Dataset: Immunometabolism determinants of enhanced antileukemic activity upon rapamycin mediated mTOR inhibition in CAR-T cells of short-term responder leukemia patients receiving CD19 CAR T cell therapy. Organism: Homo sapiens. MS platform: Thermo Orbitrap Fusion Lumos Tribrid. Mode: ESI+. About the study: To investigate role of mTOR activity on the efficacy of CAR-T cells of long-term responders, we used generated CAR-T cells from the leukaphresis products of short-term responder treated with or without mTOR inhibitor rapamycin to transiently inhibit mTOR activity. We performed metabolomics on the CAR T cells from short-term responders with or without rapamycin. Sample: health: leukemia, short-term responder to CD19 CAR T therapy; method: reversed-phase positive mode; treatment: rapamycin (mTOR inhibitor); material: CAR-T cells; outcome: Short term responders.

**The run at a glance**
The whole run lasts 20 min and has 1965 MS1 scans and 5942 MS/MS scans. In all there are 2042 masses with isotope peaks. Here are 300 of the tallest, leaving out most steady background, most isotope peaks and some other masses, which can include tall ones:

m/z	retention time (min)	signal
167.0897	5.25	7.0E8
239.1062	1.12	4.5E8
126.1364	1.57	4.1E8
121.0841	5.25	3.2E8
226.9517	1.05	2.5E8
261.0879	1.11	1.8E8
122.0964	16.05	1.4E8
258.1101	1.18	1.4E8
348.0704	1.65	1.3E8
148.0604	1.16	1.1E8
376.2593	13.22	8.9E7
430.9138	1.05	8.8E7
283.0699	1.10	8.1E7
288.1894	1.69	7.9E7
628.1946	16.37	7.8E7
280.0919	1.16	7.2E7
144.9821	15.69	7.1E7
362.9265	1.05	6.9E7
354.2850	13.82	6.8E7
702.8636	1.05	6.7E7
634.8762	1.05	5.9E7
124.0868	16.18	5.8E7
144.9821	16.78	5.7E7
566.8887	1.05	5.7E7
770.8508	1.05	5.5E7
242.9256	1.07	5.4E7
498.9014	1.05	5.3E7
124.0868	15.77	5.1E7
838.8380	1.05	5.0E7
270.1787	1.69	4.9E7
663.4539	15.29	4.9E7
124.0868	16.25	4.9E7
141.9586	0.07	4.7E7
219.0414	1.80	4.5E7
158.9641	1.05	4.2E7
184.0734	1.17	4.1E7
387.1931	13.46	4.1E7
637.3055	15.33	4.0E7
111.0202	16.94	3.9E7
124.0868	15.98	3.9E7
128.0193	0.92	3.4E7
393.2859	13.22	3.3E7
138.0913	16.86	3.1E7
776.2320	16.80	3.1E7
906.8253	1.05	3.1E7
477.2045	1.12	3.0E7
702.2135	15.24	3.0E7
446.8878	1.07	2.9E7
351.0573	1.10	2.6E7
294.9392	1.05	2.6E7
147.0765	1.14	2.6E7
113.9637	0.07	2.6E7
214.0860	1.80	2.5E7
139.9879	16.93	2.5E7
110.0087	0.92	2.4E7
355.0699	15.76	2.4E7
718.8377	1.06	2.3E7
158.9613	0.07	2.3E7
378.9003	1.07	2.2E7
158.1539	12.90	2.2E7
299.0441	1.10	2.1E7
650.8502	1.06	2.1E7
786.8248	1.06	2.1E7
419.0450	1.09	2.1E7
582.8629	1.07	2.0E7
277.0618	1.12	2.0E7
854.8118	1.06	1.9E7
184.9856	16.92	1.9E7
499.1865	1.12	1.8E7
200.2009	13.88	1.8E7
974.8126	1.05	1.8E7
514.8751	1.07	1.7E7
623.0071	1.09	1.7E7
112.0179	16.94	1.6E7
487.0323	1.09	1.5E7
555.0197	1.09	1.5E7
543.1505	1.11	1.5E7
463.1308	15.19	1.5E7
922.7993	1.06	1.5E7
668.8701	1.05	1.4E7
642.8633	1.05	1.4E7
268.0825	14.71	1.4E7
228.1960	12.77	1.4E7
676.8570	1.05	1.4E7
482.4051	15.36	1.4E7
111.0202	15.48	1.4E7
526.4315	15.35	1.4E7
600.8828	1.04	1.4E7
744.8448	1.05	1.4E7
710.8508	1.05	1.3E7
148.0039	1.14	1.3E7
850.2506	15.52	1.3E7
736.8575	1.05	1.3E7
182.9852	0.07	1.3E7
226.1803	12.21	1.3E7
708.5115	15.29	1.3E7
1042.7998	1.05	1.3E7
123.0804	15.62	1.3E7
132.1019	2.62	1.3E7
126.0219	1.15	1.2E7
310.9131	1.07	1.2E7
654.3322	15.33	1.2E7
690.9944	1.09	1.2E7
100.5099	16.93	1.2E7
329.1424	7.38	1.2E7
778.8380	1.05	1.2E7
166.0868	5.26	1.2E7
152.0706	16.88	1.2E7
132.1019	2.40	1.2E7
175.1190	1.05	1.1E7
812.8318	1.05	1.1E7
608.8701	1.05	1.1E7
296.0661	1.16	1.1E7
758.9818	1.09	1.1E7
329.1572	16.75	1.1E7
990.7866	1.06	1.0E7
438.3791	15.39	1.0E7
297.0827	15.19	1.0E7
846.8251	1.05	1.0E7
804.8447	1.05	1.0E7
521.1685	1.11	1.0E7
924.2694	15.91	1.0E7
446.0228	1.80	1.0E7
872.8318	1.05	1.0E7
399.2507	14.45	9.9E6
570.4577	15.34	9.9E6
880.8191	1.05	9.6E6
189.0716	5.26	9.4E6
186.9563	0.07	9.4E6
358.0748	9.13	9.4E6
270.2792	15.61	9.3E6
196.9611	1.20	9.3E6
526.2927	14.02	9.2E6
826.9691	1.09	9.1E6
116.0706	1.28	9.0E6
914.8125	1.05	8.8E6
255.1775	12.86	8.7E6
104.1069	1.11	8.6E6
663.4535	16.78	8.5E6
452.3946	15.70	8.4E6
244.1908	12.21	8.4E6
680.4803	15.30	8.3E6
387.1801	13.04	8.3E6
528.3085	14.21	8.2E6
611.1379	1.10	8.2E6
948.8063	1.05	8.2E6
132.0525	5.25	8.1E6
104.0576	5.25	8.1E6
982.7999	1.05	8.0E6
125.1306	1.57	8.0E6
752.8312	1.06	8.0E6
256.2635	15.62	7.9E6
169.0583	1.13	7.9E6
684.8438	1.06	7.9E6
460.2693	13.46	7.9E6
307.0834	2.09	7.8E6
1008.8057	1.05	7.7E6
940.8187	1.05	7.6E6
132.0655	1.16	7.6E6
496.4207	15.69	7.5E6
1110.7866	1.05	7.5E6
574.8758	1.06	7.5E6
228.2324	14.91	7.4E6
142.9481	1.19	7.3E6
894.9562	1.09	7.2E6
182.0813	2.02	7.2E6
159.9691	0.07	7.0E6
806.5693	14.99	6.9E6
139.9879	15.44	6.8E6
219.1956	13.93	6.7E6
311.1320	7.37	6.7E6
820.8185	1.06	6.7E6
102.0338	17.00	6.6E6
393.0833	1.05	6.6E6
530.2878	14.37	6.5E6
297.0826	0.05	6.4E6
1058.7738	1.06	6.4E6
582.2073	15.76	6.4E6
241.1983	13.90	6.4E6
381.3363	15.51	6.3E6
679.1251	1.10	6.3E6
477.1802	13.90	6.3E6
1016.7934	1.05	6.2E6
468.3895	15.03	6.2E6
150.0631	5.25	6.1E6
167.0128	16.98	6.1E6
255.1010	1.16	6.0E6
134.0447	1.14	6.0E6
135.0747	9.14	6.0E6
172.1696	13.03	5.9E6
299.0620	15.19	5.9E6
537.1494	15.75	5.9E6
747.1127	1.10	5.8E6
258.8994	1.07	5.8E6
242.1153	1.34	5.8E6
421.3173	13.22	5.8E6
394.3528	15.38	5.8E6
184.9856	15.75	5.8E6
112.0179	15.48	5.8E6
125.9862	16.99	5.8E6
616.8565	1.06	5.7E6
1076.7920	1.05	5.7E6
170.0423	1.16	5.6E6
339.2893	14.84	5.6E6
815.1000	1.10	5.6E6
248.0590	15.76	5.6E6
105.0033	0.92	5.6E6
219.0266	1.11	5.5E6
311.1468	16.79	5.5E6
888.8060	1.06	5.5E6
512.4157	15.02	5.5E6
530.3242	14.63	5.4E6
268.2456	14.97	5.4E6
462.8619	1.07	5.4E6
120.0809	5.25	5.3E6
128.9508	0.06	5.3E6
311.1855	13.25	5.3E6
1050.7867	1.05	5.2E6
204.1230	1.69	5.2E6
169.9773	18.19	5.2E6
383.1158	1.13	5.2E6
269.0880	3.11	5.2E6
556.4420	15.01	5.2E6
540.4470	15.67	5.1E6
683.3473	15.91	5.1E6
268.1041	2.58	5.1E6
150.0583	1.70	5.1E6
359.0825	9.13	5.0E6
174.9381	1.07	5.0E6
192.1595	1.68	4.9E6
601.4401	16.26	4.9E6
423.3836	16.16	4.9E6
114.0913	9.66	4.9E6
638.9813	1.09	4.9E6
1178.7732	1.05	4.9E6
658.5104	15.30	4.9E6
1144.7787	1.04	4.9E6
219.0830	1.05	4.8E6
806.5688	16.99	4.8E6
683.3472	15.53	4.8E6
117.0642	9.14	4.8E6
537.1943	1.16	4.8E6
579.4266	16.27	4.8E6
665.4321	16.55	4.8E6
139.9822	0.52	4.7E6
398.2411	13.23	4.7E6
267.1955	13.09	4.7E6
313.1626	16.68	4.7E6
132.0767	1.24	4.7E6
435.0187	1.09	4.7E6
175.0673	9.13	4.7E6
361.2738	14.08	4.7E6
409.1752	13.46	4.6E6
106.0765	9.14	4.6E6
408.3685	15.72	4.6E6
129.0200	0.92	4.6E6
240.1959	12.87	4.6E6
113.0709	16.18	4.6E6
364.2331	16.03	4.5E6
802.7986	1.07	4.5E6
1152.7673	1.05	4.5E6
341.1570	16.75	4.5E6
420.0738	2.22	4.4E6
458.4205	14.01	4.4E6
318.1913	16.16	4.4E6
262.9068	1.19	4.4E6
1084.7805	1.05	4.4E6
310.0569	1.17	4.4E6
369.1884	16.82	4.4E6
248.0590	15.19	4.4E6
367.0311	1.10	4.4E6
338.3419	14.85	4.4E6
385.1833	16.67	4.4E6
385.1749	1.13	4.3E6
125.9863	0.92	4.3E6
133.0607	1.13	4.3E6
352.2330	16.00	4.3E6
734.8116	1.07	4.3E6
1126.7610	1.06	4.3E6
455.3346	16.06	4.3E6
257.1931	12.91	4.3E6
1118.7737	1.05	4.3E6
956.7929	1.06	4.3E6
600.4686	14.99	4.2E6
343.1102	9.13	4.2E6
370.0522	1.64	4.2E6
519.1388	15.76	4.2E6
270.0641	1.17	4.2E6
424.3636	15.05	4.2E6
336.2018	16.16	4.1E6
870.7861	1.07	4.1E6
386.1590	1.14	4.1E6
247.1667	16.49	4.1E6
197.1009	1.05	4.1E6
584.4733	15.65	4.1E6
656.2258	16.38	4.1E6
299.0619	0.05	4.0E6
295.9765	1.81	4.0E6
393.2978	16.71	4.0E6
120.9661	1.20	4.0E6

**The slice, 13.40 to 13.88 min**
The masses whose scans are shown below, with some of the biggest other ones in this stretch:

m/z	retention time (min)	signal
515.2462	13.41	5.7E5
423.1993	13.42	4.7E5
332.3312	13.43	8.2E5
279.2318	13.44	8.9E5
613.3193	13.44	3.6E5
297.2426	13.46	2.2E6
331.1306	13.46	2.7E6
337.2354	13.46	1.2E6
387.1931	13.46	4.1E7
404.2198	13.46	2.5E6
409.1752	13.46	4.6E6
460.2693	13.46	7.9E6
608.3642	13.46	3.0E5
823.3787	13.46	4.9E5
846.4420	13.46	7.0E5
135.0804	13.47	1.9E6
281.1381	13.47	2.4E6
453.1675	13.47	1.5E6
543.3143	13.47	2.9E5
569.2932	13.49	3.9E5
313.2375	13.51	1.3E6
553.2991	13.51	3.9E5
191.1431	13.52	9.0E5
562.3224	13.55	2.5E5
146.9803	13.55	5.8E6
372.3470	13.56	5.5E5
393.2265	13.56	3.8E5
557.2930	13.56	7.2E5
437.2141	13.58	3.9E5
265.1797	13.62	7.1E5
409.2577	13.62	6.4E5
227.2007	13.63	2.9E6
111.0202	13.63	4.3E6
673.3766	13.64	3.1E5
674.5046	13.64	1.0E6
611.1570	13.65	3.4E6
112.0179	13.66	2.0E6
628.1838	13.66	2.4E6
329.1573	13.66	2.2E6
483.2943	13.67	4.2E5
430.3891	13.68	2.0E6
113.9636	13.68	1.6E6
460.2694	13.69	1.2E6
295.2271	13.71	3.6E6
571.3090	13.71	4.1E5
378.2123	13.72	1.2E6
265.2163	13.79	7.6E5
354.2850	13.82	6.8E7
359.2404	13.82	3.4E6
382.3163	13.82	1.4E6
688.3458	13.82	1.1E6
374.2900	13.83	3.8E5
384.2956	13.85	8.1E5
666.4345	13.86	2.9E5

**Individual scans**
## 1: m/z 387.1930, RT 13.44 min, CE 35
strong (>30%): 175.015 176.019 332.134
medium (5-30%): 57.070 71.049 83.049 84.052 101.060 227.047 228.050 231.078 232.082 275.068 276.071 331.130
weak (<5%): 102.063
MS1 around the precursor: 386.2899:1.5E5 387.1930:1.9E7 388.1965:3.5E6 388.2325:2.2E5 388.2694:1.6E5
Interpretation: Best ion formula, uncertain: C21H27N2O5+. A better scan would help confirm this.

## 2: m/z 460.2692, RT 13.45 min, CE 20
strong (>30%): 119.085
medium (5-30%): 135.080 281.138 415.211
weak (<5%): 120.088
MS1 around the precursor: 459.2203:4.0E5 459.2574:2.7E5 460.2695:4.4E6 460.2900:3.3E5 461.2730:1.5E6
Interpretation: Precursor loses C2H7N to 415.211. Ranked ion formulas (unconfirmed): C26H38NO6+ 0.89. Under C26H38NO6+: assigned product ions: 415.211 C24H31O6+, 281.138 C15H21O5+, 135.080 C9H11O+, 119.085 C9H11+. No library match.

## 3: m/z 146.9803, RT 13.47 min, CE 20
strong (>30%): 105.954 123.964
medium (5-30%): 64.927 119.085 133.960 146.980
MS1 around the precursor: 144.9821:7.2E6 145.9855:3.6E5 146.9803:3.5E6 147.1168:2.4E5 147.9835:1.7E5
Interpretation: Likely inorganic or metal-containing ion. Confidence 0.80.

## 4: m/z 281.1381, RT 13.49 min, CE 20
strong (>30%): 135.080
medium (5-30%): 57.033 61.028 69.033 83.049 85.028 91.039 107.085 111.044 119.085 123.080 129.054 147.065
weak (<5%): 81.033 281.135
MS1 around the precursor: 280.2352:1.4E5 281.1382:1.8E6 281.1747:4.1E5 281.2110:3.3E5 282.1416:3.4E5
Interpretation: Composition C15H21O5+; not identified further. Confidence 1.00.
Fragment ions:
  281.135 = C15H21O5+ (precursor)
  147.065 = C6H11O4+ (loss of C9H10O)
  135.080 = C9H11O+ (loss of C6H10O4)
  129.054 = C6H9O3+ (loss of C9H12O2)
  123.080 = C8H11O+ (loss of C7H10O4)
  119.085 = C9H11+ (loss of C6H10O5)
  111.044 = C6H7O2+ (loss of C9H14O3)
  107.085 = C8H11+ (loss of C7H10O5)
  91.039 = C3H7O3+ (loss of C12H14O2)
  85.028 = C4H5O2+ (loss of C11H16O3)
  83.049 = C5H7O+ (loss of C10H14O4)
  81.033 = C5H5O+
  69.033 = C4H5O+
  61.028 = C2H5O2+
  57.033 = C3H5O+
Chance of each structure for C15H22O6 [M+H-H2O]+:
  27% Cc1ccc(C2OC(CO)C(O)C(C(O)CO)O2)cc1C
  9% Cc1ccc(C2OCC(O)C(C(O)C(O)CO)O2)cc1C
  7% Cc1ccc(C2OCC(O)C(C(O)C(O)CO)O2)c(C)c1
  57% other

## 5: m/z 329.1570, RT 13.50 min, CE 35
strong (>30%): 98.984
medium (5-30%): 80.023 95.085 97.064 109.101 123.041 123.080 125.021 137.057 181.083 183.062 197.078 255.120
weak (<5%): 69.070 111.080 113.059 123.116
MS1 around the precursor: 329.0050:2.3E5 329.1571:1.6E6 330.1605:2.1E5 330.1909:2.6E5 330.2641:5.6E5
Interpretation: Best ion formula, uncertain: C14H26NaO7+. This spectrum alone may not be enough to confirm it. Confidence 0.63.
Fragment ions:
  255.120 = C11H20NaO5+ (loss of C3H6O2)
  197.078 = C8H14NaO4+ (loss of C6H12O3)
  183.062 = C7H12NaO4+ (loss of C7H14O3)
  181.083 = C8H14NaO3+ (loss of C6H12O4)
  137.057 = C6H10NaO2+ (loss of C8H16O5)
  125.021 = C4H6NaO3+
  123.116 = C9H15+
  123.080 = C8H11O+
  123.041 = C5H8NaO2+
  113.059 = C6H9O2+
  111.080 = C7H11O+
  109.101 = C8H13+
  97.064 = C6H9O+
  95.085 = C7H11+
  69.070 = C5H9+

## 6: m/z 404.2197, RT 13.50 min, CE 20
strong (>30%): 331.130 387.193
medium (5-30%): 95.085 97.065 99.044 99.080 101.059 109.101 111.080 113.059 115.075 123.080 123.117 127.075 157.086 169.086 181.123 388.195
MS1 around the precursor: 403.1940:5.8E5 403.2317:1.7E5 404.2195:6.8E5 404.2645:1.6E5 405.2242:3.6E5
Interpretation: Appears at about the same time as scan 1, and the two masses fit one molecule, C21H26N2O5, as [M+H]+ there and [M+NH4]+ here. Going by this scan only: Precursor loses NH3 to 387.193. Fragments with one fitting formula: 169.086 C9H13O3+, 157.086 C8H13O3+, 127.075 C7H11O2+, 123.117 C9H15+, 123.080 C8H11O+, 115.075 C6H11O2+, 113.059 C6H9O2+, 111.080 C7H11O+, 109.101 C8H13+, 101.059 C5H9O2+, 99.080 C6H11O+, 99.044 C5H7O2+, 97.065 C6H9O+, 95.085 C7H11+. Formula: undetermined. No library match.

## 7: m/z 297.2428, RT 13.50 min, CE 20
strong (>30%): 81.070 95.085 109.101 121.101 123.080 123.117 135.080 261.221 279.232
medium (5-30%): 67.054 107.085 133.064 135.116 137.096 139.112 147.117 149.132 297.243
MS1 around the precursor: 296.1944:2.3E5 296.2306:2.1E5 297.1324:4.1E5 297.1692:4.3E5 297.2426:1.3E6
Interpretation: Composition C18H33O3+; not identified further. Confidence 1.00.
Fragment ions:
  297.243 = C18H33O3+ (precursor)
  279.232 = C18H31O2+ (loss of H2O)
  261.221 = C18H29O+ (loss of 2 H2O)
  149.132 = C11H17+ (loss of C7H16O3)
  147.117 = C11H15+
  139.112 = C9H15O+ (loss of C9H18O2)
  137.096 = C9H13O+ (loss of C9H20O2)
  135.116 = C10H15+ (loss of C8H18O3)
  135.080 = C9H11O+
  133.064 = C9H9O+
  123.117 = C9H15+ (loss of C9H18O3)
  123.080 = C8H11O+ (loss of C10H22O2)
  121.101 = C9H13+ (loss of C9H20O3)
  109.101 = C8H13+ (loss of C10H20O3)
  107.085 = C8H11+ (loss of C10H22O3)
  95.085 = C7H11+
  81.070 = C6H9+
  67.054 = C5H7+

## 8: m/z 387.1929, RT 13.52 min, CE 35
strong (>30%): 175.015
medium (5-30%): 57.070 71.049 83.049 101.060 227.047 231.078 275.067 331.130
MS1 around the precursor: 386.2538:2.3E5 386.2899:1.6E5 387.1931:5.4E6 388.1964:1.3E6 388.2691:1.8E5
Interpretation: Best ion formula, uncertain: C21H27N2O5+. A better scan would help confirm this.

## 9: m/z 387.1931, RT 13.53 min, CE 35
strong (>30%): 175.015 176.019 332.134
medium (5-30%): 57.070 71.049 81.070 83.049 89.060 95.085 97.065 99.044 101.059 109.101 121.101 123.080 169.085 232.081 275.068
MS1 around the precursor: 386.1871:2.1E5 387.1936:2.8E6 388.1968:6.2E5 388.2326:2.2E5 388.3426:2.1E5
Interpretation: Fragments with one fitting formula: 123.080 C8H11O+, 121.101 C9H13+, 109.101 C8H13+, 101.059 C5H9O2+, 99.044 C5H7O2+, 97.065 C6H9O+, 95.085 C7H11+, 89.060 C4H9O2+, 83.049 C5H7O+, 81.070 C6H9+, 71.049 C4H7O+, 57.070 C4H9+. Formula: undetermined. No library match.

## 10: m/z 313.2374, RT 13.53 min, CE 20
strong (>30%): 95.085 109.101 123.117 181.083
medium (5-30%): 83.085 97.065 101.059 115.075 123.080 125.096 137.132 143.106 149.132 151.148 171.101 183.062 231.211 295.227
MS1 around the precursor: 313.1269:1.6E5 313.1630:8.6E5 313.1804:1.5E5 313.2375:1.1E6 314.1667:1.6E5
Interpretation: Likely formula C18H32O4 ([M+H]+, ion C18H33O4+). Confidence 0.78. The spectrum may be mixed.
Fragment ions:
  295.227 = C18H31O3+ (loss of H2O)
  231.211 = C17H27+
  171.101 = C9H15O3+ (loss of C9H18O)
  151.148 = C11H19+ (loss of C7H14O4)
  149.132 = C11H17+ (loss of C7H16O4)
  143.106 = C8H15O2+ (loss of C10H18O2)
  137.132 = C10H17+ (loss of C8H16O4)
  125.096 = C8H13O+ (loss of C10H20O3)
  123.117 = C9H15+ (loss of C9H18O4)
  123.080 = C8H11O+ (loss of C10H22O3)
  115.075 = C6H11O2+ (loss of C12H22O2)
  109.101 = C8H13+
  101.059 = C5H9O2+
  97.065 = C6H9O+
  95.085 = C7H11+
  83.085 = C6H11+

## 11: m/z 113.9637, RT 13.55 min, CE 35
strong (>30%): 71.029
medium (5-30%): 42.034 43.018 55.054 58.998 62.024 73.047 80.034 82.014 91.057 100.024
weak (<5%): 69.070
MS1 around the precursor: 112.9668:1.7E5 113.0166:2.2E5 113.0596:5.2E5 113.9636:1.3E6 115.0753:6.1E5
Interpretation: Formula: undetermined. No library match.

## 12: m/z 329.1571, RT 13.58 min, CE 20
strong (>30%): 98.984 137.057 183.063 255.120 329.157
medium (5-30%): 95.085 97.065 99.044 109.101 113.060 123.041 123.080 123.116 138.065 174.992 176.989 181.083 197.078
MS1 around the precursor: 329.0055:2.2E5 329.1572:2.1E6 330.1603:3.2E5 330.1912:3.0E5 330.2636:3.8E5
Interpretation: Fragments with one fitting formula: 123.116 C9H15+, 123.080 C8H11O+, 113.060 C6H9O2+, 109.101 C8H13+, 99.044 C5H7O2+, 97.065 C6H9O+, 95.085 C7H11+. Ranked ion formulas (unconfirmed): C14H26NaO7+ 0.30. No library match.

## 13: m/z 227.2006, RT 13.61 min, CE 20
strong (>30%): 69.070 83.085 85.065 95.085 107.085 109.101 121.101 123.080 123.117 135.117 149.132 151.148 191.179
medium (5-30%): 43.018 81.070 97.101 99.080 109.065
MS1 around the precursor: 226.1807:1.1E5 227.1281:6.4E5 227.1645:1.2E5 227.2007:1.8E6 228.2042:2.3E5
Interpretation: Likely formula C14H26O2 ([M+H]+, ion C14H27O2+). Confidence 0.94.
Fragment ions:
  191.179 = C14H23+ (loss of 2 H2O)
  151.148 = C11H19+ (loss of C3H8O2)
  149.132 = C11H17+
  123.117 = C9H15+ (loss of C5H12O2)
  123.080 = C8H11O+
  121.101 = C9H13+
  109.101 = C8H13+ (loss of C6H14O2)
  109.065 = C7H9O+
  107.085 = C8H11+
  99.080 = C6H11O+ (loss of C8H16O)
  97.101 = C7H13+ (loss of C7H14O2)
  95.085 = C7H11+ (loss of C7H16O2)
  85.065 = C5H9O+ (loss of C9H18O)
  83.085 = C6H11+ (loss of C8H16O2)
  81.070 = C6H9+ (loss of C8H18O2)
  69.070 = C5H9+ (loss of C9H18O2)
  43.018 = C2H3O+ (loss of C12H24O)

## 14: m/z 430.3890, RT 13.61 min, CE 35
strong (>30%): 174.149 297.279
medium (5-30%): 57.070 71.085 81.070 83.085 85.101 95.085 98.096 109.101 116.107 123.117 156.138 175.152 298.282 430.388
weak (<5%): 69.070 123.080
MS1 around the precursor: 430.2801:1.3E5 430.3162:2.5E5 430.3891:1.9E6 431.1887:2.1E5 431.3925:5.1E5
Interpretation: Likely formula C25H51NO4 ([M+H]+, ion C25H52NO4+). Confidence 0.94.
Fragment ions:
  430.388 = C25H52NO4+ (precursor)
  297.279 = C19H37O2+ (loss of C6H15NO2)
  174.149 = C9H20NO2+
  156.138 = C9H18NO+
  123.117 = C9H15+
  123.080 = C8H11O+
  116.107 = C6H14NO+
  109.101 = C8H13+
  98.096 = C6H12N+
  95.085 = C7H11+
  85.101 = C6H13+
  83.085 = C6H11+
  81.070 = C6H9+
  71.085 = C5H11+
  69.070 = C5H9+
  57.070 = C4H9+
Chance of each structure for C25H51NO4 [M+H]+:
  19% CCCCCCCCCCCCCCCC(=O)OC(C)CN(CC(C)O)CC(C)O (in silico)
  81% other

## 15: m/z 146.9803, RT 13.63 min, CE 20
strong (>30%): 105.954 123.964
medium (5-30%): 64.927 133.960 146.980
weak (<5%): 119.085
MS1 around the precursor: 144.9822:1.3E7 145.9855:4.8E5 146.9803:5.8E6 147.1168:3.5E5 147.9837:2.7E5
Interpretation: Likely inorganic or metal-containing ion. Confidence 0.80.

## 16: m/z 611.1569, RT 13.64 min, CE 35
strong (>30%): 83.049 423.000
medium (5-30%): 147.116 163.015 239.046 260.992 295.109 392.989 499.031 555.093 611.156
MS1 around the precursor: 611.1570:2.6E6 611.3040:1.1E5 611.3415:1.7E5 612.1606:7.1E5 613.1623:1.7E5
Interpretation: Precursor loses C4H8 to 555.093. Fragments with one fitting formula: 147.116 C11H15+, 83.049 C5H7O+. Formula: undetermined. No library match.

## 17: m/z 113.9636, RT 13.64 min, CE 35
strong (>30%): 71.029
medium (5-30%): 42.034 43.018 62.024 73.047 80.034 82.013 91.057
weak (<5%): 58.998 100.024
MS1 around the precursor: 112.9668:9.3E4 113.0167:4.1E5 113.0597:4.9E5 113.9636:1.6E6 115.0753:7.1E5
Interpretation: Formula: undetermined. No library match.

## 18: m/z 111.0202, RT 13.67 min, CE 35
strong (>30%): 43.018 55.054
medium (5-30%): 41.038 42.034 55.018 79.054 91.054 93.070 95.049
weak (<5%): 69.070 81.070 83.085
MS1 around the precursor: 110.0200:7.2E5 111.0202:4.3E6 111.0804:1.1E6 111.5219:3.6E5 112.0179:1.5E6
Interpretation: Fragments with one fitting formula: 55.018 C3H3O+, 43.018 C2H3O+. Formula: undetermined. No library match.

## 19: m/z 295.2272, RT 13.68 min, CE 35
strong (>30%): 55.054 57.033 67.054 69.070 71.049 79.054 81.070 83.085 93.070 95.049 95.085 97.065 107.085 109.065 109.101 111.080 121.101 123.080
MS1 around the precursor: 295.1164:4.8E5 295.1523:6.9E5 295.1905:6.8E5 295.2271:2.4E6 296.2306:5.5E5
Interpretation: Composition C18H31O3+; not identified further. Confidence 1.00.
Fragment ions:
  123.080 = C8H11O+ (loss of C10H20O2)
  121.101 = C9H13+ (loss of C9H18O3)
  111.080 = C7H11O+ (loss of C11H20O2)
  109.101 = C8H13+ (loss of C10H18O3)
  109.065 = C7H9O+ (loss of C11H22O2)
  107.085 = C8H11+ (loss of C10H20O3)
  97.065 = C6H9O+ (loss of C12H22O2)
  95.085 = C7H11+
  95.049 = C6H7O+
  93.070 = C7H9+
  83.085 = C6H11+
  81.070 = C6H9+
  79.054 = C6H7+
  71.049 = C4H7O+
  69.070 = C5H9+
  67.054 = C5H7+
  57.033 = C3H5O+
  55.054 = C4H7+

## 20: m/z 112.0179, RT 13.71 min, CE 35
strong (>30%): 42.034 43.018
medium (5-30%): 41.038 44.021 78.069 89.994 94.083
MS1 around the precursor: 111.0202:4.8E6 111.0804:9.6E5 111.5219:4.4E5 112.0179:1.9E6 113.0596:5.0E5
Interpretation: Formula: undetermined. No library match.

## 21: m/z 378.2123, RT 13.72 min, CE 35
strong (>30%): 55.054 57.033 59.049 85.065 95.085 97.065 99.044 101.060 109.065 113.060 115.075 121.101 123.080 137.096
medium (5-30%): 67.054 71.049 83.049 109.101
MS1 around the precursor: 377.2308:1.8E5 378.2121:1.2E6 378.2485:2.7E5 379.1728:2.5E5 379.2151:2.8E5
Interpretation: Likely formula C17H28O8 ([M+NH4]+, ion C17H32NO8+). Confidence 0.84.
Fragment ions:
  137.096 = C9H13O+
  123.080 = C8H11O+
  121.101 = C9H13+
  115.075 = C6H11O2+
  113.060 = C6H9O2+
  109.101 = C8H13+
  109.065 = C7H9O+
  101.060 = C5H9O2+
  99.044 = C5H7O2+
  97.065 = C6H9O+
  95.085 = C7H11+
  85.065 = C5H9O+
  83.049 = C5H7O+
  71.049 = C4H7O+
  67.054 = C5H7+
  59.049 = C3H7O+
  57.033 = C3H5O+
  55.054 = C4H7+

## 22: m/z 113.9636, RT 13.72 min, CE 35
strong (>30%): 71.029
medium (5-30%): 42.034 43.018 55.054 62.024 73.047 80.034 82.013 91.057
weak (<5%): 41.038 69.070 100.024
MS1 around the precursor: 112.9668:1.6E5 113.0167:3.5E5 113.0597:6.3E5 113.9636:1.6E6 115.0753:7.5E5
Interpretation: Formula: undetermined. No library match.

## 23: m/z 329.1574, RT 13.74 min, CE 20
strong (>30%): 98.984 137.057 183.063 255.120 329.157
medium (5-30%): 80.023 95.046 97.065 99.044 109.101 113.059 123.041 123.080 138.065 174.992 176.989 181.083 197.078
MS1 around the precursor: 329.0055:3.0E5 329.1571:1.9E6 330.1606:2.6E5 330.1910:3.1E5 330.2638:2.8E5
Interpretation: Fragments with one fitting formula: 123.080 C8H11O+, 113.059 C6H9O2+, 109.101 C8H13+, 99.044 C5H7O2+, 97.065 C6H9O+. Ranked ion formulas (unconfirmed): C14H26NaO7+ 0.15. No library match.

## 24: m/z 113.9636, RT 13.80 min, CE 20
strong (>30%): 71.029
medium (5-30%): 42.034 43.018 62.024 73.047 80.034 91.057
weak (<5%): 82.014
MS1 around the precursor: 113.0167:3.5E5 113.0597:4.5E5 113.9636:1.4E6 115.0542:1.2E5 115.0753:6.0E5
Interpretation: Formula: undetermined. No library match.

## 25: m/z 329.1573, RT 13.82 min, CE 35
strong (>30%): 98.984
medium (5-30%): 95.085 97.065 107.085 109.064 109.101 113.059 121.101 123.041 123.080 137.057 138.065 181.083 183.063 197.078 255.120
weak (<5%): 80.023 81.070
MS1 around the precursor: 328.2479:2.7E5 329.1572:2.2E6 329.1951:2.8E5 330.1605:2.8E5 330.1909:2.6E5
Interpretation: Best ion formula, uncertain: C14H26NaO7+. This spectrum alone may not be enough to confirm it. Confidence 0.59.
Fragment ions:
  255.120 = C11H20NaO5+ (loss of C3H6O2)
  197.078 = C8H14NaO4+ (loss of C6H12O3)
  183.063 = C7H12NaO4+ (loss of C7H14O3)
  181.083 = C8H14NaO3+ (loss of C6H12O4)
  137.057 = C6H10NaO2+ (loss of C8H16O5)
  123.080 = C8H11O+
  123.041 = C5H8NaO2+
  121.101 = C9H13+
  113.059 = C6H9O2+
  109.101 = C8H13+
  109.064 = C7H9O+
  107.085 = C8H11+
  97.065 = C6H9O+
  95.085 = C7H11+
  81.070 = C6H9+

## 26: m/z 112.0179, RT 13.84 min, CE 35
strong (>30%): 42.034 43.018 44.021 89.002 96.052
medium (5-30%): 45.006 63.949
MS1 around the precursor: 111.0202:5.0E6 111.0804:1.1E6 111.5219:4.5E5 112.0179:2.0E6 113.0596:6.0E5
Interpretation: Formula: undetermined. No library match.

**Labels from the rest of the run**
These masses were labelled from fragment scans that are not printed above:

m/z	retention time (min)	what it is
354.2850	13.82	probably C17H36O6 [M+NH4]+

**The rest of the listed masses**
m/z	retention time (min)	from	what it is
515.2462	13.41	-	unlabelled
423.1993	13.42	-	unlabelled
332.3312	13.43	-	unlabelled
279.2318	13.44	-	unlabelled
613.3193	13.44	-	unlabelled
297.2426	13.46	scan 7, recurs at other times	C18H33O3+ (perhaps background, or a peak's tail)
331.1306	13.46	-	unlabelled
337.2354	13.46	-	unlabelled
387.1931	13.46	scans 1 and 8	tentatively C21H27N2O5+, which with 409.1752 and 404.2198 fits [M+H]+ of C21H26N2O5
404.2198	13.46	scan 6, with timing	probably [M+NH4]+ of the molecule that gives 387.1931 (tentatively C21H26N2O5)
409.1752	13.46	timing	probably [M+Na]+ of the molecule that gives 387.1931 (tentatively C21H26N2O5)
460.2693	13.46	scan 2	unlabelled
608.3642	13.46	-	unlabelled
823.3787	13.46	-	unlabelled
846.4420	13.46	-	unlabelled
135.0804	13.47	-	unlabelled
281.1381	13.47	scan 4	C15H21O5+
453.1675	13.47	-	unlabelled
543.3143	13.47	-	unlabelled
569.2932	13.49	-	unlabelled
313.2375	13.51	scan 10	probably C18H32O4 [M+H]+ (the spectrum may be mixed)
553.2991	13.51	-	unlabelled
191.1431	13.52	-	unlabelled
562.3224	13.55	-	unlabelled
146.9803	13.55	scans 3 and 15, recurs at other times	probably an inorganic or metal-containing ion (perhaps background, or a peak's tail)
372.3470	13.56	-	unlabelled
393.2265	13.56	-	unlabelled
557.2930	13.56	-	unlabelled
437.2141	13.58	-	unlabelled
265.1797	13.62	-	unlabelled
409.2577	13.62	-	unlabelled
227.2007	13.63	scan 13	probably C14H26O2 [M+H]+
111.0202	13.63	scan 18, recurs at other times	unlabelled (perhaps background, or a peak's tail)
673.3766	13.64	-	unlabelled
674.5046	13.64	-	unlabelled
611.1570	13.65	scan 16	unlabelled
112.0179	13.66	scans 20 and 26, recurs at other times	unlabelled (perhaps background, or a peak's tail)
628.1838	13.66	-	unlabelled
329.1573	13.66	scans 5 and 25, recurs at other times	tentatively C14H26NaO7+ (perhaps background, or a peak's tail)
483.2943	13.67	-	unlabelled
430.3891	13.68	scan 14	probably C25H51NO4 [M+H]+
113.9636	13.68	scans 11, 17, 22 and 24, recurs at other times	unlabelled (perhaps background, or a peak's tail)
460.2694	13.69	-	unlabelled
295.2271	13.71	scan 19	C18H31O3+
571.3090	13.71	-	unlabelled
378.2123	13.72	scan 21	probably C17H28O8 [M+NH4]+
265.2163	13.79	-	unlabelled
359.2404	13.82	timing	probably [M+Na]+ of the molecule that gives 354.2850 (C17H36O6)
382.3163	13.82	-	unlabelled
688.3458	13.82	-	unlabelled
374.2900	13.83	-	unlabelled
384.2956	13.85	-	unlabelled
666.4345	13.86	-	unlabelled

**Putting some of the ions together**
- At 13.46 min, 3 masses probably come from one molecule, C21H26N2O5: 387.1931 [M+H]+, 409.1752 [M+Na]+ and 404.2198 [M+NH4]+.
- At 13.82 min, 2 masses probably come from one molecule, C17H36O6: 354.2850 [M+NH4]+ and 359.2404 [M+Na]+.